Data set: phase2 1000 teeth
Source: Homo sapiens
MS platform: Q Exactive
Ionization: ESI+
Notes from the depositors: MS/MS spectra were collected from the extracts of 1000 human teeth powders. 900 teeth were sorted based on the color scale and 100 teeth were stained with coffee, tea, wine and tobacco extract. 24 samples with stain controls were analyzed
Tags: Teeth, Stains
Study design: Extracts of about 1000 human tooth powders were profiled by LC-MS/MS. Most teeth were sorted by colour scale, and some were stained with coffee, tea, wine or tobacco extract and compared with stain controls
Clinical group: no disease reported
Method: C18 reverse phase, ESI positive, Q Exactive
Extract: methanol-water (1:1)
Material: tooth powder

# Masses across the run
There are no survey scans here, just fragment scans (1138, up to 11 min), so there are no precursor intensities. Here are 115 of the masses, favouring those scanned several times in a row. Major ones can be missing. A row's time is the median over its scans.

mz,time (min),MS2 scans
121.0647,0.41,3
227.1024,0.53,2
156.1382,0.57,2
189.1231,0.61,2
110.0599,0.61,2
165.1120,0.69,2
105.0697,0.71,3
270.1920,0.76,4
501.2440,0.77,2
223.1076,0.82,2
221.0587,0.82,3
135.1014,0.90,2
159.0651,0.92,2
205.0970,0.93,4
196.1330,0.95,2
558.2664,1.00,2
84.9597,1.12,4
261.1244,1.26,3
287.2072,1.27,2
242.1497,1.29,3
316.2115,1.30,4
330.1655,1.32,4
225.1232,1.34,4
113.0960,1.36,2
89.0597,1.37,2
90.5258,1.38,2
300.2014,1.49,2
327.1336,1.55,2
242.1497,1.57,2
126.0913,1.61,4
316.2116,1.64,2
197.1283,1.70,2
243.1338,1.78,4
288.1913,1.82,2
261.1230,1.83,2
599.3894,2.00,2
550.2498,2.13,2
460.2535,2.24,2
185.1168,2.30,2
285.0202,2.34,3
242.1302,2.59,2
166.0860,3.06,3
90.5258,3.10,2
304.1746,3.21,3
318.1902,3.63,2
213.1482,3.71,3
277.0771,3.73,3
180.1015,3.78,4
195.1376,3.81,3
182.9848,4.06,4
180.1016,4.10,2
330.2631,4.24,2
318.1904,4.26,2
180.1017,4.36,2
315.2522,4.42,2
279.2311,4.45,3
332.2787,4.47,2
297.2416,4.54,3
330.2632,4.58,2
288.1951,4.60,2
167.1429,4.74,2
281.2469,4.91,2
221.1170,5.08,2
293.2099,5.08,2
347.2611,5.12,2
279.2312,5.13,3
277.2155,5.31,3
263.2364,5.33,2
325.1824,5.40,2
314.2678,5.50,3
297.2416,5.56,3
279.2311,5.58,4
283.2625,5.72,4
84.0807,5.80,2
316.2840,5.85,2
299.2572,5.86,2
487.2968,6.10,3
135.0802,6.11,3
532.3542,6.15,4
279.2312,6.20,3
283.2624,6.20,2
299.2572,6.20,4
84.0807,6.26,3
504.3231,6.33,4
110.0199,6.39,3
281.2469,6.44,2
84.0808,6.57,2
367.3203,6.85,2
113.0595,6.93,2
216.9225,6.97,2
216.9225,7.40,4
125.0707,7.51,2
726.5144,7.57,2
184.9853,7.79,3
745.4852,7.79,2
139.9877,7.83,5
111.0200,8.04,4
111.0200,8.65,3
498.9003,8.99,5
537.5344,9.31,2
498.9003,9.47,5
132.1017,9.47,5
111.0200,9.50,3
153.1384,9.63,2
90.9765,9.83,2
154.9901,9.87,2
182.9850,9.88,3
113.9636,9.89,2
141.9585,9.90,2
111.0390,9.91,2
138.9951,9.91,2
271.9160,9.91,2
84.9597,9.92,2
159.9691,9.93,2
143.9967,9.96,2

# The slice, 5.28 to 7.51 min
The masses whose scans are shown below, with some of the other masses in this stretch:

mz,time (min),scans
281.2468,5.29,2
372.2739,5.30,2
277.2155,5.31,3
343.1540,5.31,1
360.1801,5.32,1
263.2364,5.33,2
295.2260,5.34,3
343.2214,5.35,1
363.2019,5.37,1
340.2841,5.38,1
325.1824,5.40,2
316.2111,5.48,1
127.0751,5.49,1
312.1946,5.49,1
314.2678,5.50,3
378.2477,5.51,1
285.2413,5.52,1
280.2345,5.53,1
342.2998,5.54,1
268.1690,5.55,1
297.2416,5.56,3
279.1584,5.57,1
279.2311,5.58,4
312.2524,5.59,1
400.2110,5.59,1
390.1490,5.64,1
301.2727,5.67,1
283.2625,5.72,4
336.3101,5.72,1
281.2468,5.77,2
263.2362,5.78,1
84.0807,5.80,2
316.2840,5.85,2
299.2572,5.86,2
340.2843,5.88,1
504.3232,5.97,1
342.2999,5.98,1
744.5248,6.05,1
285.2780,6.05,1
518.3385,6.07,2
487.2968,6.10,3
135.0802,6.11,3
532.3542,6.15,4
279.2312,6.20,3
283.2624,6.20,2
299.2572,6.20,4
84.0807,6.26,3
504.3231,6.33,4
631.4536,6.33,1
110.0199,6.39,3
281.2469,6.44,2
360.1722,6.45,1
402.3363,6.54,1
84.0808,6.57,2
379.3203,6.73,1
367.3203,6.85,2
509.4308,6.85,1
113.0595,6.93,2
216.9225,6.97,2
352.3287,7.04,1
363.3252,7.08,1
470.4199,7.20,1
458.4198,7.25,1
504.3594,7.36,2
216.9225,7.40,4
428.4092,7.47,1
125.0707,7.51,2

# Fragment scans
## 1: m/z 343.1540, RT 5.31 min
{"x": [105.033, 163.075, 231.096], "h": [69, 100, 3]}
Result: Tentatively Di(propylene glycol) dibenzoate, CC(COCC(C)OC(=O)c1ccccc1)OC(=O)c1ccccc1 (C20H22O5, [M+H]+). Estimated probability 0.60.
Ranked candidates for C20H22O5 [M+H]+: Di(propylene glycol) dibenzoate, CC(COCC(C)OC(=O)c1ccccc1)OC(=O)c1ccccc1, p=0.60; 2-(2-benzoyloxypropoxy)propyl benzoate, CC(COC(=O)c1ccccc1)OCC(C)OC(=O)c1ccccc1, p=0.11; 3-(3-benzoyloxypropoxy)propyl benzoate, O=C(OCCCOCCCOC(=O)c1ccccc1)c1ccccc1, p=0.10; 2-(1-benzoyloxypropan-2-yloxy)propyl benzoate, CC(COC(=O)c1ccccc1)OC(C)COC(=O)c1ccccc1, p=0.09; not listed, p=0.10
Assigned peaks: m/z 105.033 C7H5O+; m/z 163.075 C10H11O2+

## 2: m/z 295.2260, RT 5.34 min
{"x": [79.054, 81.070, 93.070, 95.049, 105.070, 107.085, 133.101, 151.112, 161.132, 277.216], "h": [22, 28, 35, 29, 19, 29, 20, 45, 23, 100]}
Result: Tentatively the lipid FA 18:3;O (C18H30O3, [M+H]+). Estimated probability 0.55.
Assigned peaks: m/z 79.054 C6H7+; m/z 81.070 C6H9+; m/z 93.070 C7H9+; m/z 95.049 C6H7O+; m/z 105.070 C8H9+; m/z 107.085 C8H11+; m/z 133.101 C10H13+; m/z 151.112 C10H15O+; m/z 161.132 C12H17+; m/z 277.216 C18H29O2+

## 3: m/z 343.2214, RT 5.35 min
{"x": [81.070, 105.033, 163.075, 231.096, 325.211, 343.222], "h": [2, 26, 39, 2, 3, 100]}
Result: Formula candidates: C17H31N2O5+, score 0.90. Top candidate: [M+H]+ of C17H30N2O5. Under C17H31N2O5+: fragment formulas: 325.211 C17H29N2O4+, 163.075 C10H11O2+, 105.033 C7H5O+.

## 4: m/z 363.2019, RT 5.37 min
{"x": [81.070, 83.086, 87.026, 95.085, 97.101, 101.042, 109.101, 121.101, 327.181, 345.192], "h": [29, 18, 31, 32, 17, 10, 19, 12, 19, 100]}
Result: Losses from the precursor: H2O to 345.192, 2 H2O to 327.181. Small ions: 121.101 C9H13+, 109.101 C8H13+, 97.101 C7H13+, 95.085 C7H11+, 83.086 C6H11+, 81.070 C6H9+. Formula candidates: C18H35O3S2+, score 0.08.

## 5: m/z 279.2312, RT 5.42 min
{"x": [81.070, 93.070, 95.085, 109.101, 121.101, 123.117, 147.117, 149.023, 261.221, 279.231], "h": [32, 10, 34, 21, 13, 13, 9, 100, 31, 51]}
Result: The ion is C18H31O2+. Estimated probability 1.00. Likely class: Fatty Acyls.
Assigned peaks: m/z 81.070 C6H9+; m/z 93.070 C7H9+; m/z 95.085 C7H11+; m/z 109.101 C8H13+; m/z 121.101 C9H13+; m/z 123.117 C9H15+; m/z 147.117 C11H15+; m/z 261.221 C18H29O+; m/z 279.231 C18H31O2+ precursor

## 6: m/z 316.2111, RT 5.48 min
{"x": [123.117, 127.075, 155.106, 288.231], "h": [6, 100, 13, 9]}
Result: Ion C16H30NO5+, likely [M+NH4]+ of C16H26O5; structure open. Estimated probability 0.78.
Assigned peaks: m/z 123.117 C9H15+; m/z 127.075 C7H11O2+; m/z 155.106 C9H15O2+

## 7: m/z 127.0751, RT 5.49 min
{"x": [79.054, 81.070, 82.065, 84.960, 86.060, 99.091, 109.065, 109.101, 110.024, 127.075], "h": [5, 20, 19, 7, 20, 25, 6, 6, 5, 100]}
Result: Ion C7H11O2+, likely [M+H]+ of C7H10O2; structure open.

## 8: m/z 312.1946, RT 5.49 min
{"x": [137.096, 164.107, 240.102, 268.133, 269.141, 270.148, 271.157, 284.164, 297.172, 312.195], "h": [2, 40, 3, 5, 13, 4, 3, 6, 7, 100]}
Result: [M+H]+ of C20H25NO2; a weak lead is CC1=CC(=O)C(C(C)C)=CC1=Nc1cc(C(C)C)c(O)cc1C or something close to it. Estimated probability 0.51.
Ranked candidates for C20H25NO2 [M+H]+: CC1=CC(=O)C(C(C)C)=CC1=Nc1cc(C(C)C)c(O)cc1C, p=0.41; not listed, p=0.59
Assigned peaks: m/z 137.096 C9H13O+; m/z 164.107 C10H14NO+; m/z 240.102 C15H14NO2+; m/z 268.133 C17H18NO2+; m/z 269.141 C17H19NO2+•; m/z 270.148 C17H20NO2+; m/z 284.164 C18H22NO2+; m/z 297.172 C19H23NO2+•; m/z 312.195 C20H26NO2+ precursor

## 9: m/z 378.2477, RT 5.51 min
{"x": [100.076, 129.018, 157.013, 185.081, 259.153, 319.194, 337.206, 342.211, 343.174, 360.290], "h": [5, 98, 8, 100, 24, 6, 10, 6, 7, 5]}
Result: Tentatively Tributyl citrate, CCCCOC(=O)CC(O)(CC(=O)OCCCC)C(=O)OCCCC (C18H32O7, [M+NH4]+). Estimated probability 0.69.
Ranked candidates for C18H32O7 [M+NH4]+: Tributyl citrate, CCCCOC(=O)CC(O)(CC(=O)OCCCC)C(=O)OCCCC, p=0.69; tris(2-methylpropyl) 2-hydroxypropane-1,2,3-tricarboxylate, CC(C)COC(=O)CC(O)(CC(=O)OCC(C)C)C(=O)OCC(C)C, p=0.05; dibutyl 2-(1-butylperoxyethenyl)-2-hydroxybutanedioate, C=C(OOCCCC)C(O)(CC(=O)OCCCC)C(=O)OCCCC, p=0.03; not listed, p=0.23
Assigned peaks: m/z 129.018 C5H5O4+; m/z 157.013 C6H5O5+; m/z 185.081 C9H13O4+; m/z 259.153 C13H23O5+

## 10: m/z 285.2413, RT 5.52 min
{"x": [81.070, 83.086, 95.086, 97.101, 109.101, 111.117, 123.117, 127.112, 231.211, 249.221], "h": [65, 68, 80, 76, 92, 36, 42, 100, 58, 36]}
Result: Losses from the precursor: 2 H2O to 249.221, 3 H2O to 231.211. Small ions: 127.112 C8H15O+, 123.117 C9H15+, 111.117 C8H15+, 109.101 C8H13+, 97.101 C7H13+, 95.086 C7H11+, 83.086 C6H11+, 81.070 C6H9+.

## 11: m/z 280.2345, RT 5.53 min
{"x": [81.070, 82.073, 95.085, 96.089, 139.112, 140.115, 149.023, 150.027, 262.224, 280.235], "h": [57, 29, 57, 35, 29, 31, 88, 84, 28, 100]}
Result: The ion is C18H31O2+. The selected precursor is its M+1 isotope peak.

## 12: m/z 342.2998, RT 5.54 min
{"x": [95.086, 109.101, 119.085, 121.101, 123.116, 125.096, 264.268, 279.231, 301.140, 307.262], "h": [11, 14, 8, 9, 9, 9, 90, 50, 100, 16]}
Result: The ion is C20H40NO3+. Estimated probability 1.00.
Assigned peaks: m/z 95.086 C7H11+; m/z 109.101 C8H13+; m/z 119.085 C9H11+; m/z 121.101 C9H13+; m/z 123.116 C9H15+; m/z 125.096 C8H13O+; m/z 264.268 C18H34N+; m/z 279.231 C18H31O2+; m/z 307.262 C20H35O2+

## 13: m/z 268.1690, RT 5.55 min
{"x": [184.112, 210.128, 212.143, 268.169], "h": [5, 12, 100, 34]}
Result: The ion is C18H22NO+. Estimated probability 1.00.
Assigned peaks: m/z 184.112 C13H14N+; m/z 210.128 C15H16N+; m/z 212.143 C15H18N+; m/z 268.169 C18H22NO+ precursor

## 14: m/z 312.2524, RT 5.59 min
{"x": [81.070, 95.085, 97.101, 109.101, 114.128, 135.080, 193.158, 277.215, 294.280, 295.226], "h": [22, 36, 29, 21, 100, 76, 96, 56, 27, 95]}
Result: The ion is C18H34NO3+. Estimated probability 1.00.
Assigned peaks: m/z 81.070 C6H9+; m/z 95.085 C7H11+; m/z 97.101 C7H13+; m/z 109.101 C8H13+; m/z 135.080 C9H11O+; m/z 193.158 C13H21O+; m/z 295.226 C18H31O3+

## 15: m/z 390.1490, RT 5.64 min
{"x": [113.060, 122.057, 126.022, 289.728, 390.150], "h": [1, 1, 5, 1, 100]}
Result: Ion formula probably C22H25NNaO2S+. This ion alone may not settle the call.

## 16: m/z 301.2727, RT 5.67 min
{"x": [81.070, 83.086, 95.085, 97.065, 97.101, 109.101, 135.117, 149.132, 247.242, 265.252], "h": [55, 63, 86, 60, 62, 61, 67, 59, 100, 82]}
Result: Ion C18H37O3+, likely [M+H]+ of C18H36O3; structure open. Estimated probability 0.97.
Assigned peaks: m/z 81.070 C6H9+; m/z 83.086 C6H11+; m/z 95.085 C7H11+; m/z 97.065 C6H9O+; m/z 97.101 C7H13+; m/z 109.101 C8H13+; m/z 135.117 C10H15+; m/z 149.132 C11H17+; m/z 247.242 C18H31+; m/z 265.252 C18H33O+

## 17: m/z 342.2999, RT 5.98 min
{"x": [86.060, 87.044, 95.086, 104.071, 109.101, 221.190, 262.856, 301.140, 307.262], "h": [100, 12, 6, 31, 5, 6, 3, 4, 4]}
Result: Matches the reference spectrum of GABA-C16:0. Formula C20H39NO3, ion [M+H]+, structure C(CCCCCCCC)CCCCCCC(=O)NCCCC(=O)O. Alternative with the same formula: N-Stearoylglycine.
Assigned peaks: m/z 86.060 C4H8NO+; m/z 87.044 C4H7O2+; m/z 95.086 C7H11+; m/z 104.071 C4H10NO2+; m/z 109.101 C8H13+

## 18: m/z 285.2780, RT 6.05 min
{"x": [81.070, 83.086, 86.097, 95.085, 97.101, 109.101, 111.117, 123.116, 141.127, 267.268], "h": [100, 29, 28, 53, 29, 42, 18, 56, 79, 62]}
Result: Level 4: C18H36O2 | [M+H]+.
Assigned peaks: m/z 81.070 C6H9+; m/z 83.086 C6H11+; m/z 95.085 C7H11+; m/z 97.101 C7H13+; m/z 109.101 C8H13+; m/z 111.117 C8H15+; m/z 123.116 C9H15+; m/z 141.127 C9H17O+; m/z 267.268 C18H35O+

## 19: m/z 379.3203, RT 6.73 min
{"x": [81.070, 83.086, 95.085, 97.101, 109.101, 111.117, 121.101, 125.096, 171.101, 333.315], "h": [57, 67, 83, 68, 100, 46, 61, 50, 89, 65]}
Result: The ion is C24H43O3+. Estimated probability 0.97.
Assigned peaks: m/z 81.070 C6H9+; m/z 83.086 C6H11+; m/z 95.085 C7H11+; m/z 97.101 C7H13+; m/z 109.101 C8H13+; m/z 111.117 C8H15+; m/z 121.101 C9H13+; m/z 125.096 C8H13O+; m/z 171.101 C9H15O3+; m/z 333.315 C23H41O+

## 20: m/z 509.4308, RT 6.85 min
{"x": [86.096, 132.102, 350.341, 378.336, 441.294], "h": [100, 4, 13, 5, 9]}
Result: Ion C30H57N2O4+, likely [M+H]+ of C30H56N2O4; structure open. Estimated probability 0.99.
Assigned peaks: m/z 86.096 C5H12N+; m/z 132.102 C6H14NO2+; m/z 350.341 C23H44NO+; m/z 378.336 C24H44NO2+

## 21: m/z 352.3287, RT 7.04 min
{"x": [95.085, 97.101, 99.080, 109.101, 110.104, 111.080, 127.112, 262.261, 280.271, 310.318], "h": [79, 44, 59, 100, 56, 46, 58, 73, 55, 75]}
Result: Losses from the precursor: C2H2O to 310.318. Small ions: 127.112 C8H15O+, 111.080 C7H11O+, 109.101 C8H13+, 99.080 C6H11O+, 97.101 C7H13+, 95.085 C7H11+.

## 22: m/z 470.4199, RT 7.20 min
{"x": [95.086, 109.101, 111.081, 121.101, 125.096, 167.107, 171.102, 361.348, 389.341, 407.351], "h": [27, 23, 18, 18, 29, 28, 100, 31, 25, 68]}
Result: Ion C28H56NO4+, likely [M+NH4]+ of C28H52O4; structure open. Estimated probability 0.96.
Assigned peaks: m/z 95.086 C7H11+; m/z 109.101 C8H13+; m/z 111.081 C7H11O+; m/z 121.101 C9H13+; m/z 125.096 C8H13O+; m/z 167.107 C10H15O2+; m/z 171.102 C9H15O3+; m/z 389.341 C26H45O2+; m/z 407.351 C26H47O3+

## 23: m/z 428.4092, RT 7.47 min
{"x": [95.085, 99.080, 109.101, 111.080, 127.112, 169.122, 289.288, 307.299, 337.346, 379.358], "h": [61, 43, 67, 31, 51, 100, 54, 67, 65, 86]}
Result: Ion C26H54NO3+, likely [M+NH4]+ of C26H50O3; structure open. Estimated probability 0.98.
Assigned peaks: m/z 95.085 C7H11+; m/z 99.080 C6H11O+; m/z 109.101 C8H13+; m/z 111.080 C7H11O+; m/z 127.112 C8H15O+; m/z 169.122 C10H17O2+; m/z 337.346 C23H45O+; m/z 379.358 C25H47O2+

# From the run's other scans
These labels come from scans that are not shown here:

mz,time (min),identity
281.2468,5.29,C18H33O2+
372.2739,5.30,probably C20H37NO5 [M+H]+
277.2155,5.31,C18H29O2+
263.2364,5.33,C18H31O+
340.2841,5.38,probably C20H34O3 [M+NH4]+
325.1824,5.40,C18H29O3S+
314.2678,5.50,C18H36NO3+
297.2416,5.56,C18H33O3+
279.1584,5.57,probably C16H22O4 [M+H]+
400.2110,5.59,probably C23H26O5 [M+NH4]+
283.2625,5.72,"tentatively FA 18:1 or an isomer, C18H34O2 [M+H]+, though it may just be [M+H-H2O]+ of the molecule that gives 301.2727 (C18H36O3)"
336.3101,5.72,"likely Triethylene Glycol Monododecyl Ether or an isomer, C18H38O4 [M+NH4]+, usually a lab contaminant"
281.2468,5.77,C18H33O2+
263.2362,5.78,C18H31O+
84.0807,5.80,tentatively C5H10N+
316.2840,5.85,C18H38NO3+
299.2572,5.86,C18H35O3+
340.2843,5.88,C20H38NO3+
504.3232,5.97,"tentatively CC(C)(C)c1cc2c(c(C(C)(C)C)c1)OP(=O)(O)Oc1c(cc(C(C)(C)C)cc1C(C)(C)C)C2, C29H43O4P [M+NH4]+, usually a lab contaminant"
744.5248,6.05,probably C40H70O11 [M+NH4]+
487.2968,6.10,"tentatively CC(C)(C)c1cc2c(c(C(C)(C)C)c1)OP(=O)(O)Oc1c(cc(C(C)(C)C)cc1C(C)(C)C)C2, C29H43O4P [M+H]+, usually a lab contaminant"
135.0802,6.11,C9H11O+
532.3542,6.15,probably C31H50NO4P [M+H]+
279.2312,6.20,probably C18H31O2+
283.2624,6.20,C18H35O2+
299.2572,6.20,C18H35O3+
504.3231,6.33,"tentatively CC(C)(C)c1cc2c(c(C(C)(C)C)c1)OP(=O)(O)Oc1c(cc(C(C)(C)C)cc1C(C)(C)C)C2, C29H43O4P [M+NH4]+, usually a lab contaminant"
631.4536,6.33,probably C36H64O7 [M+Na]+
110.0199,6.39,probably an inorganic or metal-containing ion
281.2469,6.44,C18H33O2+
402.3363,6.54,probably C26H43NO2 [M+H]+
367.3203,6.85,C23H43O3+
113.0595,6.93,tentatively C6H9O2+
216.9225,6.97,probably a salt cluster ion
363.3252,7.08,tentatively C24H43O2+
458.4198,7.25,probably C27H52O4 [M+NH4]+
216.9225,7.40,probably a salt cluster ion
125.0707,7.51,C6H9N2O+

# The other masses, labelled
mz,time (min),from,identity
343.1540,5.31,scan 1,"tentatively Di(propylene glycol) dibenzoate, C20H22O5 [M+H]+, usually a lab contaminant"
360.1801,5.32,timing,"probably [M+NH4]+ of the molecule that gives 343.1540 (tentatively Di(propylene glycol) dibenzoate), usually a lab contaminant"
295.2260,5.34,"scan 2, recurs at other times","tentatively FA 18:3;O, C18H30O3 [M+H]+ (perhaps background, or a peak's tail)"
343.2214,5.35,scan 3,no label
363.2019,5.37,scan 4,no label
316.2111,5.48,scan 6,probably C16H26O5 [M+NH4]+
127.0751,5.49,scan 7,probably C7H10O2 [M+H]+
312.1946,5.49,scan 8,"tentatively CC1=CC(=O)C(C(C)C)=CC1=Nc1cc(C(C)C)c(O)cc1C or an isomer, C20H25NO2 [M+H]+"
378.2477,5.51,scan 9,"tentatively Tributyl citrate, C18H32O7 [M+NH4]+, usually a lab contaminant"
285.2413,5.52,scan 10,no label
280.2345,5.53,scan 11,perhaps an isotope peak of C18H31O2+
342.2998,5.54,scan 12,C20H40NO3+
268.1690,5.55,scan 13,C18H22NO+
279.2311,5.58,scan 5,C18H31O2+
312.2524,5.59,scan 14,C18H34NO3+
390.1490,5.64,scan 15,tentatively C22H25NNaO2S+
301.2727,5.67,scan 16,probably C18H36O3 [M+H]+
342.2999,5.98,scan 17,"putatively GABA-C16:0 or an isomer, C20H39NO3 [M+H]+"
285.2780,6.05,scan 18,probably C18H36O2 [M+H]+
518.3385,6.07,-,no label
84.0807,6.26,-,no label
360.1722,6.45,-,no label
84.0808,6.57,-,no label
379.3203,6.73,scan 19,C24H43O3+
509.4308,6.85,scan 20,probably C30H56N2O4 [M+H]+
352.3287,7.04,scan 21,no label
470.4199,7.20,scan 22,probably C28H52O4 [M+NH4]+
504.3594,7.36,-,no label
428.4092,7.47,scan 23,probably C26H50O3 [M+NH4]+

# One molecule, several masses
- At 5.31 min, 2 masses probably come from one molecule, tentatively Di(propylene glycol) dibenzoate (C20H22O5), usually a lab contaminant: 343.1540 [M+H]+ and 360.1801 [M+NH4]+.